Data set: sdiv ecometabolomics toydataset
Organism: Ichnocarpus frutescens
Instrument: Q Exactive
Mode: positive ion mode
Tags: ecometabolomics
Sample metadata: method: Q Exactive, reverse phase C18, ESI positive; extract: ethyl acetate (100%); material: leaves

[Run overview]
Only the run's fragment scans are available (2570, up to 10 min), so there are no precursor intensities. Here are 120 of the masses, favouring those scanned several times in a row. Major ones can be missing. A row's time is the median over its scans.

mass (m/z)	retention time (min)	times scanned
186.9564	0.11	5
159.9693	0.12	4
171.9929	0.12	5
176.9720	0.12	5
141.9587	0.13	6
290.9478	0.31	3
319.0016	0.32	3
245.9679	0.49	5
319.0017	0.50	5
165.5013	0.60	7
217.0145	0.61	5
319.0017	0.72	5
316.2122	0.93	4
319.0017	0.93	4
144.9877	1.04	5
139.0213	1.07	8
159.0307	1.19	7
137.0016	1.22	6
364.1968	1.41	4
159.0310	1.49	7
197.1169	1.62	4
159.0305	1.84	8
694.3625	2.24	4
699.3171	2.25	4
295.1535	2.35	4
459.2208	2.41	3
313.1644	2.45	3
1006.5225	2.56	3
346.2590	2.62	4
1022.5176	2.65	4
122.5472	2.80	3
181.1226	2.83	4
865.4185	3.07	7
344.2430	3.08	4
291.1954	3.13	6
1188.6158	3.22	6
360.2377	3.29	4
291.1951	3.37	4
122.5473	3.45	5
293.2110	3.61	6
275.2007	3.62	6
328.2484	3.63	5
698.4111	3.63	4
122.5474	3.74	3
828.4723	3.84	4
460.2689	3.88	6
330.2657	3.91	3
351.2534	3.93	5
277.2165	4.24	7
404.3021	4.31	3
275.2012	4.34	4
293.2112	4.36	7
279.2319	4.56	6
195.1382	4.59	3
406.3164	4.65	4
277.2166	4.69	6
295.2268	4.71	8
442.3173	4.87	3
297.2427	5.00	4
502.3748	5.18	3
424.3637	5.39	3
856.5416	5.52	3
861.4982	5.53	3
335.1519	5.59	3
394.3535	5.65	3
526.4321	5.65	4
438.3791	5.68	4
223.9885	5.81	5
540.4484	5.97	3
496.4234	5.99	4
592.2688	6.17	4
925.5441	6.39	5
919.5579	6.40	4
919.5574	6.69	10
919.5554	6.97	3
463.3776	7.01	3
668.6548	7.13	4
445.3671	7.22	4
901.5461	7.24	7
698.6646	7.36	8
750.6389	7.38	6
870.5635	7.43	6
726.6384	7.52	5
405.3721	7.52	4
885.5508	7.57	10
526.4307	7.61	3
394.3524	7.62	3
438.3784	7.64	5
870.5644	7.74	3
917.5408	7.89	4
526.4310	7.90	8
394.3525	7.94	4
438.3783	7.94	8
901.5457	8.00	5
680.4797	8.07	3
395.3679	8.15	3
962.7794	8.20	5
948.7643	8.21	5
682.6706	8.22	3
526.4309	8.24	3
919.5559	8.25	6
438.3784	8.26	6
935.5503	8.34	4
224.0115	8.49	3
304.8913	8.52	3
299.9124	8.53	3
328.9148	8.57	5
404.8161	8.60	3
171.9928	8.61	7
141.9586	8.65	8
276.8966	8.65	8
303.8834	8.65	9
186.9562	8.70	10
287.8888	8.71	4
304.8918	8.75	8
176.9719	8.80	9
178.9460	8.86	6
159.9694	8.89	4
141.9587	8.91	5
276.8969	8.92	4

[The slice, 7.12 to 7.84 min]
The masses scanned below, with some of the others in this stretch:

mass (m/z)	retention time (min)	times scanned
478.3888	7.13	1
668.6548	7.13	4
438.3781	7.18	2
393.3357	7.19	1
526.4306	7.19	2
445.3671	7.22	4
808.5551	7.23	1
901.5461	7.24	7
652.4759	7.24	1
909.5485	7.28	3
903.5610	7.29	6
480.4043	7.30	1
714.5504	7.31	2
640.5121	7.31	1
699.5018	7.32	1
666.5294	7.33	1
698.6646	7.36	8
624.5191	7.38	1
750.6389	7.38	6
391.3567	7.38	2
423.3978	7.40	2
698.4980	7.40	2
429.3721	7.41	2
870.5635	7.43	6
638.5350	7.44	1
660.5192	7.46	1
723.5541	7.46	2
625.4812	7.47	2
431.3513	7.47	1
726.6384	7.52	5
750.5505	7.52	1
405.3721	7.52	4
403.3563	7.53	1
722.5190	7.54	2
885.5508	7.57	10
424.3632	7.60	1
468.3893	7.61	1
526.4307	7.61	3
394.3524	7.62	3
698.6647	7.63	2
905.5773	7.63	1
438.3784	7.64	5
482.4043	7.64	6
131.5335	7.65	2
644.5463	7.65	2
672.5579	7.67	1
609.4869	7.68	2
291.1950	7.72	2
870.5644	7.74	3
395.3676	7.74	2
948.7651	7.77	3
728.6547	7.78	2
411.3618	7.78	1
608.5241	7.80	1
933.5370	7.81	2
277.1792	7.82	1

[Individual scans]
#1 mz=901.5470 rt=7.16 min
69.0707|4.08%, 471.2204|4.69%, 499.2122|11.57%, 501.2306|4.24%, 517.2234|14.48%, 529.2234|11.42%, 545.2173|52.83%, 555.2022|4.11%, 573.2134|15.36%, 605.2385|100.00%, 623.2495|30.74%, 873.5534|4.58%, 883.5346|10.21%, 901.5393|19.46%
Likely formula C55H72N4O7 ([M+H]+, ion C55H73N4O7+). (p = 0.85).
Peak formulas, by exact mass: 901.5393: C55H73N4O7+ (precursor) | 883.5346: C55H71N4O6+ (H2O lost) | 873.5534: C54H73N4O6+ (CO lost) | 623.2495: C35H35N4O7+ | 605.2385: C35H33N4O6+ | 573.2134: C34H29N4O5+ | 69.0707: C5H9+

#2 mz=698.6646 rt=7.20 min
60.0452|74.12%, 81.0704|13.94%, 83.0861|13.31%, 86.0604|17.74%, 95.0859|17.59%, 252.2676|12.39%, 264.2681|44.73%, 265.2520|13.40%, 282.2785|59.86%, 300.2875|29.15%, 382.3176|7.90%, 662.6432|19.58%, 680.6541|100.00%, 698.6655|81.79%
Likely formula C43H87NO5 ([M+H]+, ion C43H88NO5+). (p = 0.97).
Peak formulas, by exact mass: 698.6655: C43H88NO5+ (precursor) | 680.6541: C43H86NO4+ (H2O lost) | 662.6432: C43H84NO3+ (2 H2O lost) | 282.2785: C18H36NO+ | 265.2520: C18H33O+ | 264.2681: C18H34N+ | 252.2676: C17H34N+ | 95.0859: C7H11+ | 86.0604: C4H8NO+ | 83.0861: C6H11+ | 81.0704: C6H9+ | 60.0452: C2H6NO+

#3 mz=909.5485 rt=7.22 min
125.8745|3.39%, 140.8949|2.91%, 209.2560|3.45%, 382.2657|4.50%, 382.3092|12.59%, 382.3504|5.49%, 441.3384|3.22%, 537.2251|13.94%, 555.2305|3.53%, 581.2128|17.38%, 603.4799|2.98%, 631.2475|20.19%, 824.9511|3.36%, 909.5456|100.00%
Best ion formula, uncertain: C55H74N4NaO6+. A better scan would help confirm this.

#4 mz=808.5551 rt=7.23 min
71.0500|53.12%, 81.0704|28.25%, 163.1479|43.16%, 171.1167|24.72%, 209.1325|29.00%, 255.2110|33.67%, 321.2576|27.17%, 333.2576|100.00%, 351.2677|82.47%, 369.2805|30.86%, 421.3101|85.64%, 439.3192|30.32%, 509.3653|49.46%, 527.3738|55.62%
Low-mass fragments fit 81.0704 C6H9+, 71.0500 C4H7O+.

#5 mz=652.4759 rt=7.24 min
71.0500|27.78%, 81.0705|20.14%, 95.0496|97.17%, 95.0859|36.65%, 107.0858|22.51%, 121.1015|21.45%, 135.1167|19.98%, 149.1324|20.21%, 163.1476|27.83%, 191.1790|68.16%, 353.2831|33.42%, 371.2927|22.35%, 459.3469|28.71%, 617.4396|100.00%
Neutral losses: H2O + NH3 to 617.4396. Low-mass fragments fit 149.1324 C11H17+, 135.1167 C10H15+, 121.1015 C9H13+, 107.0858 C8H11+, 95.0859 C7H11+, 81.0705 C6H9+, 71.0500 C4H7O+. Formula candidates: C37H66NO8+, score 0.26.

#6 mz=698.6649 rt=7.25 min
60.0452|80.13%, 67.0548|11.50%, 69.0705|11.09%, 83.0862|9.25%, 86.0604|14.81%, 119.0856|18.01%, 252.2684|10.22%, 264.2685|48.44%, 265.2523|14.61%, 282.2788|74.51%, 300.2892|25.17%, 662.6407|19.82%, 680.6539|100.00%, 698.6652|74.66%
Likely formula C43H87NO5 ([M+H]+, ion C43H88NO5+). (p = 0.97).
Peak formulas, by exact mass: 698.6652: C43H88NO5+ (precursor) | 680.6539: C43H86NO4+ (H2O lost) | 300.2892: C18H38NO2+ | 282.2788: C18H36NO+ | 265.2523: C18H33O+ | 264.2685: C18H34N+ | 252.2684: C17H34N+ | 119.0856: C9H11+ | 86.0604: C4H8NO+ | 83.0862: C6H11+ | 69.0705: C5H9+ | 67.0548: C5H7+ | 60.0452: C2H6NO+

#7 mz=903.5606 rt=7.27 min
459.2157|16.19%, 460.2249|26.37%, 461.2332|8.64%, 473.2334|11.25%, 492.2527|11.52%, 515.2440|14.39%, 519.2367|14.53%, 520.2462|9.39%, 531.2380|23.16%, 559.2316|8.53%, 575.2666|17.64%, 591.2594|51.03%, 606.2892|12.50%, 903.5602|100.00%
Best ion formula, uncertain: C55H75N4O7+. (p = 0.53).
Peak formulas, by exact mass: 903.5602: C55H75N4O7+ (precursor) | 606.2892: C38H40NO6+ | 591.2594: C35H35N4O5+ | 575.2666: C35H35N4O4+ | 519.2367: C31H35O7+ | 460.2249: C27H30N3O4+

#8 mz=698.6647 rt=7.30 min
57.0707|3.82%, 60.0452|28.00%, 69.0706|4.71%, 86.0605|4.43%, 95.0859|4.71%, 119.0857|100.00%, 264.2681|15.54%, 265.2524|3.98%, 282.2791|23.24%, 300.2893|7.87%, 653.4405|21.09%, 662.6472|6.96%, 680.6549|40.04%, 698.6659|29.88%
Likely formula C43H87NO5 ([M+H]+, ion C43H88NO5+). (p = 0.92).
Peak formulas, by exact mass: 698.6659: C43H88NO5+ (precursor) | 680.6549: C43H86NO4+ (H2O lost) | 662.6472: C43H84NO3+ (2 H2O lost) | 300.2893: C18H38NO2+ | 282.2791: C18H36NO+ | 264.2681: C18H34N+ | 119.0857: C9H11+ | 95.0859: C7H11+ | 86.0605: C4H8NO+ | 69.0706: C5H9+ | 60.0452: C2H6NO+

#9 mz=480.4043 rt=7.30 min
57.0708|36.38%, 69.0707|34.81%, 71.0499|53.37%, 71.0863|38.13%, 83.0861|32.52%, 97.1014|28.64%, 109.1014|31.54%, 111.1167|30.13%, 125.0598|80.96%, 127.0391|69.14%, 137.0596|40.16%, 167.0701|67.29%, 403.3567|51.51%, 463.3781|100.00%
Likely formula C29H50O4 ([M+NH4]+, ion C29H54NO4+). (p = 0.93).
Peak formulas, by exact mass: 463.3781: C29H51O4+ (NH3 lost) | 403.3567: C27H47O2+ (C2H7NO2 lost) | 167.0701: C9H11O3+ | 137.0596: C8H9O2+ | 127.0391: C6H7O3+ | 125.0598: C7H9O2+ | 111.1167: C8H15+ | 109.1014: C8H13+ | 97.1014: C7H13+ | 83.0861: C6H11+ | 71.0863: C5H11+ | 71.0499: C4H7O+ | 69.0707: C5H9+ | 57.0708: C4H9+
Structure candidates for C29H50O4 [M+NH4]+, most likely first: Alpha-Tocospiro A, CC(=O)C1(O)C(C)=C(C)C(=O)C12CCC(C)(CCCC(C)CCCC(C)CCCC(C)C)O2 0.28 | CC(=O)C12OC(C)(CCCC(C)CCCC(C)CCCC(C)C)CCC1(O)C(=O)C(C)=C2C 0.05 | something else 0.67

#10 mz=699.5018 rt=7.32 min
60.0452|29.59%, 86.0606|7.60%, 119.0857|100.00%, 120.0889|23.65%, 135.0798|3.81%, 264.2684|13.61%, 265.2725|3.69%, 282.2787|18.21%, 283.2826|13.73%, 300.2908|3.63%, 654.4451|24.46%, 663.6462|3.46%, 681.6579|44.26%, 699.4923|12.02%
Neutral losses: C2H7N to 654.4451. Low-mass fragments fit 119.0857 C9H11+, 86.0606 C4H8NO+, 60.0452 C2H6NO+.

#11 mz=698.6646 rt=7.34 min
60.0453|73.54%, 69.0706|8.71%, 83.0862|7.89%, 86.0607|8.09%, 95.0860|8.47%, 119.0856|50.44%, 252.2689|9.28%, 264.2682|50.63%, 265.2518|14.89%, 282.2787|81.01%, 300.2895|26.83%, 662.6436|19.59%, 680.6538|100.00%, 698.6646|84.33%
Likely formula C43H87NO5 ([M+H]+, ion C43H88NO5+). (p = 0.97).
Peak formulas, by exact mass: 698.6646: C43H88NO5+ (precursor) | 680.6538: C43H86NO4+ (H2O lost) | 662.6436: C43H84NO3+ (2 H2O lost) | 300.2895: C18H38NO2+ | 282.2787: C18H36NO+ | 265.2518: C18H33O+ | 264.2682: C18H34N+ | 252.2689: C17H34N+ | 119.0856: C9H11+ | 95.0860: C7H11+ | 86.0607: C4H8NO+ | 83.0862: C6H11+ | 69.0706: C5H9+ | 60.0453: C2H6NO+

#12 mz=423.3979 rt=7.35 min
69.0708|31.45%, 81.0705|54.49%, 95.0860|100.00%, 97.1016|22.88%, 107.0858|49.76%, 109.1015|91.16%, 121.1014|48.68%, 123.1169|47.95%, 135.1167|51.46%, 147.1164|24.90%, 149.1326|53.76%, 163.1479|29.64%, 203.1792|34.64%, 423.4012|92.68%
Ion formula C31H51+; adduct and structure open. (p = 0.92).
Peak formulas, by exact mass: 423.4012: C31H51+ (precursor) | 203.1792: C15H23+ | 163.1479: C12H19+ | 149.1326: C11H17+ | 147.1164: C11H15+ | 135.1167: C10H15+ | 123.1169: C9H15+ | 121.1014: C9H13+ | 109.1015: C8H13+ | 107.0858: C8H11+ | 97.1016: C7H13+ | 95.0860: C7H11+ | 81.0705: C6H9+ | 69.0708: C5H9+

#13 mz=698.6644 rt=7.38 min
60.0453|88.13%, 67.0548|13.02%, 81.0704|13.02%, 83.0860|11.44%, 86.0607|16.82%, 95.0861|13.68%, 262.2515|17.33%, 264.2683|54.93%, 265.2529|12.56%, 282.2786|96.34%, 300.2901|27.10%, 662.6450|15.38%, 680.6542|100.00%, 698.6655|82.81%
Likely formula C43H87NO5 ([M+H]+, ion C43H88NO5+). (p = 0.97).
Peak formulas, by exact mass: 698.6655: C43H88NO5+ (precursor) | 680.6542: C43H86NO4+ (H2O lost) | 662.6450: C43H84NO3+ (2 H2O lost) | 300.2901: C18H38NO2+ | 282.2786: C18H36NO+ | 265.2529: C18H33O+ | 264.2683: C18H34N+ | 95.0861: C7H11+ | 86.0607: C4H8NO+ | 83.0860: C6H11+ | 81.0704: C6H9+ | 67.0548: C5H7+ | 60.0453: C2H6NO+

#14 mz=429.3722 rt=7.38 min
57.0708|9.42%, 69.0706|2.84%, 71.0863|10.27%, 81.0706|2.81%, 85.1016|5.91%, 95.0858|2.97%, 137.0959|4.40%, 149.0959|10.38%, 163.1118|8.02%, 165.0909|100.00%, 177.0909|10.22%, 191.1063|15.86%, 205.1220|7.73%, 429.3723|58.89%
Ion formula C29H49O2+; adduct and structure open. (p = 0.99).
Peak formulas, by exact mass: 429.3723: C29H49O2+ (precursor) | 205.1220: C13H17O2+ | 191.1063: C12H15O2+ | 177.0909: C11H13O2+ | 165.0909: C10H13O2+ | 163.1118: C11H15O+ | 149.0959: C10H13O+ | 137.0959: C9H13O+ | 85.1016: C6H13+ | 71.0863: C5H11+ | 57.0708: C4H9+
Structure candidates, most likely first: Cc1c(C)c2c(c(C)c1O)C=CC(C)(CCCC(C)CCCC(C)CCCC(C)C)O2 as [M+H]+ 0.12 | Tocopherylquinone, CC1=C(C)C(=O)C(CCC(C)(O)CCCC(C)CCCC(C)CCCC(C)C)=C(C)C1=O as [M+H-H2O]+ 0.09 | Cc1c(C)c2c(c(C)c1O)CCC(C)(CCCC(C)CCCC(C)CCCC(C)(C)O)O2 as [M+H-H2O]+ 0.04 | 13-hydroxy-alpha-tocopherol, Cc1c(C)c2c(c(C)c1O)CCC(C)(CCCC(C)CCCC(C)CCCC(C)CO)O2 as [M+H-H2O]+ 0.03 | something else 0.72

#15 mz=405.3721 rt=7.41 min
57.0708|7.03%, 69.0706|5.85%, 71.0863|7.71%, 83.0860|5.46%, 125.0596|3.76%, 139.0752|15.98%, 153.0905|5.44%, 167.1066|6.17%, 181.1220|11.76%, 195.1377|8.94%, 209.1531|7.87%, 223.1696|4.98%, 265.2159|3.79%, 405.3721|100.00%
Best ion formula, uncertain: C27H49O2+. A better scan would help confirm this. (p = 0.68).
Peak formulas, by exact mass: 405.3721: C27H49O2+ (precursor) | 265.2159: C17H29O2+ | 223.1696: C14H23O2+ | 209.1531: C13H21O2+ | 195.1377: C12H19O2+ | 181.1220: C11H17O2+ | 167.1066: C10H15O2+ | 153.0905: C9H13O2+ | 139.0752: C8H11O2+ | 125.0596: C7H9O2+ | 83.0860: C6H11+ | 71.0863: C5H11+ | 69.0706: C5H9+ | 57.0708: C4H9+

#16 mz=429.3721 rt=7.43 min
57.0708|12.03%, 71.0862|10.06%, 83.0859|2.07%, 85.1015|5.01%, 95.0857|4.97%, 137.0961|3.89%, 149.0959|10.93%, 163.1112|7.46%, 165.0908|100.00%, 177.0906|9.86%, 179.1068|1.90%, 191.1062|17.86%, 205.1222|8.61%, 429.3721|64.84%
Ion formula C29H49O2+; adduct and structure open. (p = 0.99).
Peak formulas, by exact mass: 429.3721: C29H49O2+ (precursor) | 205.1222: C13H17O2+ | 191.1062: C12H15O2+ | 177.0906: C11H13O2+ | 165.0908: C10H13O2+ | 163.1112: C11H15O+ | 149.0959: C10H13O+ | 95.0857: C7H11+ | 85.1015: C6H13+ | 71.0862: C5H11+ | 57.0708: C4H9+
Structure candidates, most likely first: Cc1c(C)c2c(c(C)c1O)C=CC(C)(CCCC(C)CCCC(C)CCCC(C)C)O2 as [M+H]+ 0.12 | Tocopherylquinone, CC1=C(C)C(=O)C(CCC(C)(O)CCCC(C)CCCC(C)CCCC(C)C)=C(C)C1=O as [M+H-H2O]+ 0.09 | Cc1c(C)c2c(c(C)c1O)CCC(C)(CCCC(C)CCCC(C)CCCC(C)(C)O)O2 as [M+H-H2O]+ 0.04 | 13-hydroxy-alpha-tocopherol, Cc1c(C)c2c(c(C)c1O)CCC(C)(CCCC(C)CCCC(C)CCCC(C)CO)O2 as [M+H-H2O]+ 0.03 | something else 0.72

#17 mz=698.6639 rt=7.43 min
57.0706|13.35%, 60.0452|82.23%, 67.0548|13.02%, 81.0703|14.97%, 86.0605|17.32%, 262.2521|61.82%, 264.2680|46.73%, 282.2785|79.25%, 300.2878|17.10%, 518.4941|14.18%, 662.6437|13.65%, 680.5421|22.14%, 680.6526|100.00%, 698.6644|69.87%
Likely formula C43H87NO5 ([M+H]+, ion C43H88NO5+). (p = 0.95). Likely class: Sphingolipids.
Peak formulas, by exact mass: 698.6644: C43H88NO5+ (precursor) | 680.6526: C43H86NO4+ (H2O lost) | 662.6437: C43H84NO3+ (2 H2O lost) | 282.2785: C18H36NO+ | 264.2680: C18H34N+ | 262.2521: C18H32N+ | 86.0605: C4H8NO+ | 81.0703: C6H9+ | 67.0548: C5H7+ | 60.0452: C2H6NO+ | 57.0706: C4H9+

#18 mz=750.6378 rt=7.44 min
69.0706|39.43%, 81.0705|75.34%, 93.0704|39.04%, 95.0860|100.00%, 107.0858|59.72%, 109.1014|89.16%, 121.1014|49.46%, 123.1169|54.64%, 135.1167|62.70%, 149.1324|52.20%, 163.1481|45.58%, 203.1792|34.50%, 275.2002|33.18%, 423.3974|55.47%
Low-mass fragments fit 163.1481 C12H19+, 149.1324 C11H17+, 135.1167 C10H15+, 123.1169 C9H15+, 121.1014 C9H13+, 109.1014 C8H13+, 107.0858 C8H11+, 95.0860 C7H11+, 93.0704 C7H9+, 81.0705 C6H9+, 69.0706 C5H9+. Formula candidates: C49H84NO4+, score 0.40.

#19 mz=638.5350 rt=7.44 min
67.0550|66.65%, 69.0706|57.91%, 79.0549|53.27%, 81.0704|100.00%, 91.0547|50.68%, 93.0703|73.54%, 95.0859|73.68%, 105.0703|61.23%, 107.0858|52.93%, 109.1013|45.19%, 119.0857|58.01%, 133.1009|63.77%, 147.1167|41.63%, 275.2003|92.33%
Best ion formula, uncertain: C38H72NO6+.
Peak formulas, by exact mass: 275.2003: C18H27O2+ | 147.1167: C11H15+ | 133.1009: C10H13+ | 119.0857: C9H11+ | 109.1013: C8H13+ | 107.0858: C8H11+ | 105.0703: C8H9+ | 95.0859: C7H11+ | 93.0703: C7H9+ | 91.0547: C7H7+ | 81.0704: C6H9+ | 79.0549: C6H7+ | 69.0706: C5H9+ | 67.0550: C5H7+

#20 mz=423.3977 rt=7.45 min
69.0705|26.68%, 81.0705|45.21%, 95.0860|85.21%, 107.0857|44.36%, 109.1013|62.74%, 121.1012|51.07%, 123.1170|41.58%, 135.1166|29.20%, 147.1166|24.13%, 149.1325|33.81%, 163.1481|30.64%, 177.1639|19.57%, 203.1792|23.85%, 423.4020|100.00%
Ion formula C31H51+; adduct and structure open. (p = 0.92).
Peak formulas, by exact mass: 423.4020: C31H51+ (precursor) | 203.1792: C15H23+ | 177.1639: C13H21+ | 163.1481: C12H19+ | 149.1325: C11H17+ | 147.1166: C11H15+ | 135.1166: C10H15+ | 123.1170: C9H15+ | 121.1012: C9H13+ | 109.1013: C8H13+ | 107.0857: C8H11+ | 95.0860: C7H11+ | 81.0705: C6H9+ | 69.0705: C5H9+

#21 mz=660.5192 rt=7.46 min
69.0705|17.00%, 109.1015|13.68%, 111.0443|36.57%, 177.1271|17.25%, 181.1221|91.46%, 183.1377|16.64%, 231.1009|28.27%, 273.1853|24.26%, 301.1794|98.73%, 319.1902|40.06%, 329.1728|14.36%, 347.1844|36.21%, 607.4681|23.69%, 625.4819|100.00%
Ion formula C38H71NNaO6+; adduct and structure open. This ion alone may not settle the call. (p = 0.91).
Peak formulas, by exact mass: 273.1853: C18H25O2+ | 183.1377: C11H19O2+ | 181.1221: C11H17O2+ | 177.1271: C12H17O+ | 111.0443: C6H7O2+ | 109.1015: C8H13+ | 69.0705: C5H9+

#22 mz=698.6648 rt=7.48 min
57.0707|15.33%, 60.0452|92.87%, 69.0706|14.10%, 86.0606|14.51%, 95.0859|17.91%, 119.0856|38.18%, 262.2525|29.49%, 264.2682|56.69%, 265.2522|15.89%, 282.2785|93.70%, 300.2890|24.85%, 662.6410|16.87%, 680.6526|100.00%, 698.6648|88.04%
Likely formula C43H87NO5 ([M+H]+, ion C43H88NO5+). (p = 0.96).
Peak formulas, by exact mass: 698.6648: C43H88NO5+ (precursor) | 680.6526: C43H86NO4+ (H2O lost) | 300.2890: C18H38NO2+ | 282.2785: C18H36NO+ | 265.2522: C18H33O+ | 264.2682: C18H34N+ | 262.2525: C18H32N+ | 119.0856: C9H11+ | 95.0859: C7H11+ | 86.0606: C4H8NO+ | 69.0706: C5H9+ | 60.0452: C2H6NO+ | 57.0707: C4H9+

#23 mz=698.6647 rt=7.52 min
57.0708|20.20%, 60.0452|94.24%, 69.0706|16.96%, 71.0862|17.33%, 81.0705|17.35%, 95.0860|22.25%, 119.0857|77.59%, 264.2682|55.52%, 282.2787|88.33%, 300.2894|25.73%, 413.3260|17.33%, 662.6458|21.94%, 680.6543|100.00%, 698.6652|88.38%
Likely formula C43H87NO5 ([M+H]+, ion C43H88NO5+). (p = 0.96).
Peak formulas, by exact mass: 698.6652: C43H88NO5+ (precursor) | 680.6543: C43H86NO4+ (H2O lost) | 662.6458: C43H84NO3+ (2 H2O lost) | 300.2894: C18H38NO2+ | 282.2787: C18H36NO+ | 264.2682: C18H34N+ | 119.0857: C9H11+ | 95.0860: C7H11+ | 81.0705: C6H9+ | 71.0862: C5H11+ | 69.0706: C5H9+ | 60.0452: C2H6NO+ | 57.0708: C4H9+

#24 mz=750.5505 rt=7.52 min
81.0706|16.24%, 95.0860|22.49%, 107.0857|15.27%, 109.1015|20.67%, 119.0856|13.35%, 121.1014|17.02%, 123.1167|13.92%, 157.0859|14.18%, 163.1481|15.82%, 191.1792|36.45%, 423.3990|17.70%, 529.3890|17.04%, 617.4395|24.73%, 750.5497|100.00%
Low-mass fragments fit 163.1481 C12H19+, 123.1167 C9H15+, 121.1014 C9H13+, 119.0856 C9H11+, 109.1015 C8H13+, 107.0857 C8H11+, 95.0860 C7H11+, 81.0706 C6H9+. Formula candidates: C43H76NO9+, score 0.45.

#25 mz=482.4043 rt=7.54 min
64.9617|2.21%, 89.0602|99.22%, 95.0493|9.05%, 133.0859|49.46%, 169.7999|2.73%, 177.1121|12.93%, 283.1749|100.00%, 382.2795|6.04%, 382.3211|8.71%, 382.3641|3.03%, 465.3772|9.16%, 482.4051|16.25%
Likely formula C25H52O7 ([M+NH4]+, ion C25H56NO7+). (p = 0.91).
Peak formulas, by exact mass: 482.4051: C25H56NO7+ (precursor) | 465.3772: C25H53O7+ (NH3 lost) | 382.2795: C18H40NO7+ | 283.1749: C12H27O7+ | 95.0493: C6H7O+
Structure candidates for C25H52O7 [M+NH4]+, most likely first: CCCCCCCCCCCCCOCCOCCOCCOCCOCCOCCO 0.28 | CCCCCCCCCCCC(C)OCCOCCOCCOCCOCCOCCO (in silico) 0.06 | something else 0.66

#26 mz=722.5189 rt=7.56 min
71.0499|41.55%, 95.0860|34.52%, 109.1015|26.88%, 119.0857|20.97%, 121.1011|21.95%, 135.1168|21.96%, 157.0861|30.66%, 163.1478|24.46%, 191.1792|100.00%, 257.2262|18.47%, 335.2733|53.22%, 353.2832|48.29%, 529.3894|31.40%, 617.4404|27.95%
Low-mass fragments fit 135.1168 C10H15+, 121.1011 C9H13+, 119.0857 C9H11+, 109.1015 C8H13+, 95.0860 C7H11+, 71.0499 C4H7O+. Formula candidates: C41H72NO9+, score 0.42. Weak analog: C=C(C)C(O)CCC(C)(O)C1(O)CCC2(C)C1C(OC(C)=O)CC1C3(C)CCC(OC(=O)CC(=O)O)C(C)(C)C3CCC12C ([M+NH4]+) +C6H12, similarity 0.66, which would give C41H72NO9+.

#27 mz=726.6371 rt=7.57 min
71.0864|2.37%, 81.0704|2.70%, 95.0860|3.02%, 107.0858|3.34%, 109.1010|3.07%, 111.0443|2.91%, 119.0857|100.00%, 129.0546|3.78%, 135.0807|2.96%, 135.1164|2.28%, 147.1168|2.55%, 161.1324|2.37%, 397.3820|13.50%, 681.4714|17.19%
Likely formula C47H80O4 ([M+NH4]+, ion C47H84NO4+). (p = 0.82). Likely class: Steroids and steroid derivatives. A better scan would help confirm this.
Peak formulas, by exact mass: 397.3820: C29H49+ | 119.0857: C9H11+

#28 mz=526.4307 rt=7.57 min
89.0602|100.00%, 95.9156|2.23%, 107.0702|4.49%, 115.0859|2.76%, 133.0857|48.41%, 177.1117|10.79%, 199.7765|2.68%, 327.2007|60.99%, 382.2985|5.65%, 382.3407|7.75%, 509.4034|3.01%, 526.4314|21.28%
Likely formula C27H56O8 ([M+NH4]+, ion C27H60NO8+). (p = 0.97). Likely class: Organooxygen compounds.
Peak formulas, by exact mass: 526.4314: C27H60NO8+ (precursor) | 327.2007: C14H31O8+ | 107.0702: C4H11O3+
Structure candidates for C27H56O8 [M+NH4]+, most likely first: CCCCCCCCCCCCCOCCOCCOCCOCCOCCOCCOCCO 0.19 | CCCCCCCCCCCC(C)OCCOCCOCCOCCOCCOCCOCCO (in silico) 0.10 | something else 0.71

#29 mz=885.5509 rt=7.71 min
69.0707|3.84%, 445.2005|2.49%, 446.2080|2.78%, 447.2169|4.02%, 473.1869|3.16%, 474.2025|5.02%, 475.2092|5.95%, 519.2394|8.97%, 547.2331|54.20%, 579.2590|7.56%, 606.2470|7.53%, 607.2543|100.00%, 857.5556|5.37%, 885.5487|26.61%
[M+H]+ of C55H72N4O6; a weak lead is Pheophytin-b, C=Cc1c(C)c2cc3nc(c4c5[nH]c(cc6nc(cc1[nH]2)C(C=O)=C6CC)c(C)c5C(=O)C4C(=O)OC)C(CCC(=O)OCC=C(C)CCCC(C)CCCC(C)CCCC(C)C)C3C or something close to it. (p = 0.65). Likely class: Tetrapyrroles and derivatives.
Peak formulas, by exact mass: 885.5487: C55H73N4O6+ (precursor) | 857.5556: C54H73N4O5+ (CO lost) | 607.2543: C35H35N4O6+ | 579.2590: C34H35N4O5+ | 547.2331: C33H31N4O4+ | 519.2394: C32H31N4O3+ | 475.2092: C36H27O+ | 474.2025: C27H28N3O5+

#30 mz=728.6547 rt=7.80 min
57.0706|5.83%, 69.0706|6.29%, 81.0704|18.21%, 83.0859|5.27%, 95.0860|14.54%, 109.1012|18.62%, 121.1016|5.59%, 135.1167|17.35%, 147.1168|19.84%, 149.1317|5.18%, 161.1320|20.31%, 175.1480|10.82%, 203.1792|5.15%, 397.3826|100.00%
Likely formula C47H82O4 ([M+NH4]+, ion C47H86NO4+). (p = 0.87).
Peak formulas, by exact mass: 397.3826: C29H49+ | 203.1792: C15H23+ | 175.1480: C13H19+ | 161.1320: C12H17+ | 149.1317: C11H17+ | 147.1168: C11H15+ | 135.1167: C10H15+ | 121.1016: C9H13+ | 109.1012: C8H13+ | 95.0860: C7H11+ | 83.0859: C6H11+ | 81.0704: C6H9+ | 69.0706: C5H9+ | 57.0706: C4H9+

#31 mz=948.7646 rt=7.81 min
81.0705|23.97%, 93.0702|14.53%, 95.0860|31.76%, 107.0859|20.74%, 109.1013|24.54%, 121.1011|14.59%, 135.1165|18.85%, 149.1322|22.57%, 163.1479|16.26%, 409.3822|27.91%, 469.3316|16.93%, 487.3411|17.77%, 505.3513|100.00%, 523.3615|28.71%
Low-mass fragments fit 163.1479 C12H19+, 149.1322 C11H17+, 135.1165 C10H15+, 121.1011 C9H13+, 109.1013 C8H13+, 107.0859 C8H11+, 95.0860 C7H11+, 93.0702 C7H9+, 81.0705 C6H9+.

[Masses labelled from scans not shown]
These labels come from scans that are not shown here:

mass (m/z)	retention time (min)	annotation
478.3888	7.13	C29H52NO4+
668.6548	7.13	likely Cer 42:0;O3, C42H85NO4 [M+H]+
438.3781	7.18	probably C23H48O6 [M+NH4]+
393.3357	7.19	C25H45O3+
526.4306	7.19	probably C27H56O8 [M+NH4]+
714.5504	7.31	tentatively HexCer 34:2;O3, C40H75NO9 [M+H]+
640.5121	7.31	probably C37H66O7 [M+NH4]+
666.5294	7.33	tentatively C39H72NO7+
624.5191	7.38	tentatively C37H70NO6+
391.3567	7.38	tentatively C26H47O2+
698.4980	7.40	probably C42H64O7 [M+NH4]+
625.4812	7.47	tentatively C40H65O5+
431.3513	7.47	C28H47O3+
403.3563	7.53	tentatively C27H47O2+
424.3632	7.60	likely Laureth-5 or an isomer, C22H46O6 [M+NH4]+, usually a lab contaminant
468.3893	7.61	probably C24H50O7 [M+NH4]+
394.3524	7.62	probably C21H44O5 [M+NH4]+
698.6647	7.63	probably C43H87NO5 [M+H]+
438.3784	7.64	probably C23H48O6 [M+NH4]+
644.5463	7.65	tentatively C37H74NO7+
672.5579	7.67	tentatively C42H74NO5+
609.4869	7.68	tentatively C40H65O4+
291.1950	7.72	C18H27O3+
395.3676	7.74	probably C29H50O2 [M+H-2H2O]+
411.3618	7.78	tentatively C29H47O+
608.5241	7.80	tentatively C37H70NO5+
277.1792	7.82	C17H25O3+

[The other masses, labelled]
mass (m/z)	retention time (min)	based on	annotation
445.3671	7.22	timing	probably [M+H-H2O]+ of the molecule that gives 480.4043 (C29H50O4)
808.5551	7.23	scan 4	no label
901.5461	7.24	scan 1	probably C55H72N4O7 [M+H]+
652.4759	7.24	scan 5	no label
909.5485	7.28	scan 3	tentatively C55H74N4NaO6+
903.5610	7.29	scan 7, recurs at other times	tentatively C55H75N4O7+ (perhaps background, or a peak's tail)
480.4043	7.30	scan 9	probably C29H50O4 [M+NH4]+
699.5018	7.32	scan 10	no label
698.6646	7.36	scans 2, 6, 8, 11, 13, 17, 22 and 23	probably C43H87NO5 [M+H]+
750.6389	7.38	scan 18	no label
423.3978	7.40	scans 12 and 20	C31H51+
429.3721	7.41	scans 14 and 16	C29H49O2+
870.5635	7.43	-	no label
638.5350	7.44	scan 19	tentatively C38H72NO6+
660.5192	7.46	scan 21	probably C38H71NNaO6+
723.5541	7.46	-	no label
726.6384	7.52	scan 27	probably C47H80O4 [M+NH4]+
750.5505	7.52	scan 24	no label
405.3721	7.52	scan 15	tentatively C27H49O2+
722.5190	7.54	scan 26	no label
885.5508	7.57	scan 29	tentatively Pheophytin-b or an isomer, C55H72N4O6 [M+H]+
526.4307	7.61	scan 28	probably C27H56O8 [M+NH4]+
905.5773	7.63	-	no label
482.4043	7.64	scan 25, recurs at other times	probably C25H52O7 [M+NH4]+ (perhaps background, or a peak's tail)
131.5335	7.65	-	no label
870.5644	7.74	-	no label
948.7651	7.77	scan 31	no label
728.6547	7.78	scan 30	probably C47H82O4 [M+NH4]+
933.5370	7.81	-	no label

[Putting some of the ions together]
- At 7.30 min, 2 masses probably come from one molecule, C29H50O4: 480.4043 [M+NH4]+ and 445.3671 [M+H-H2O]+.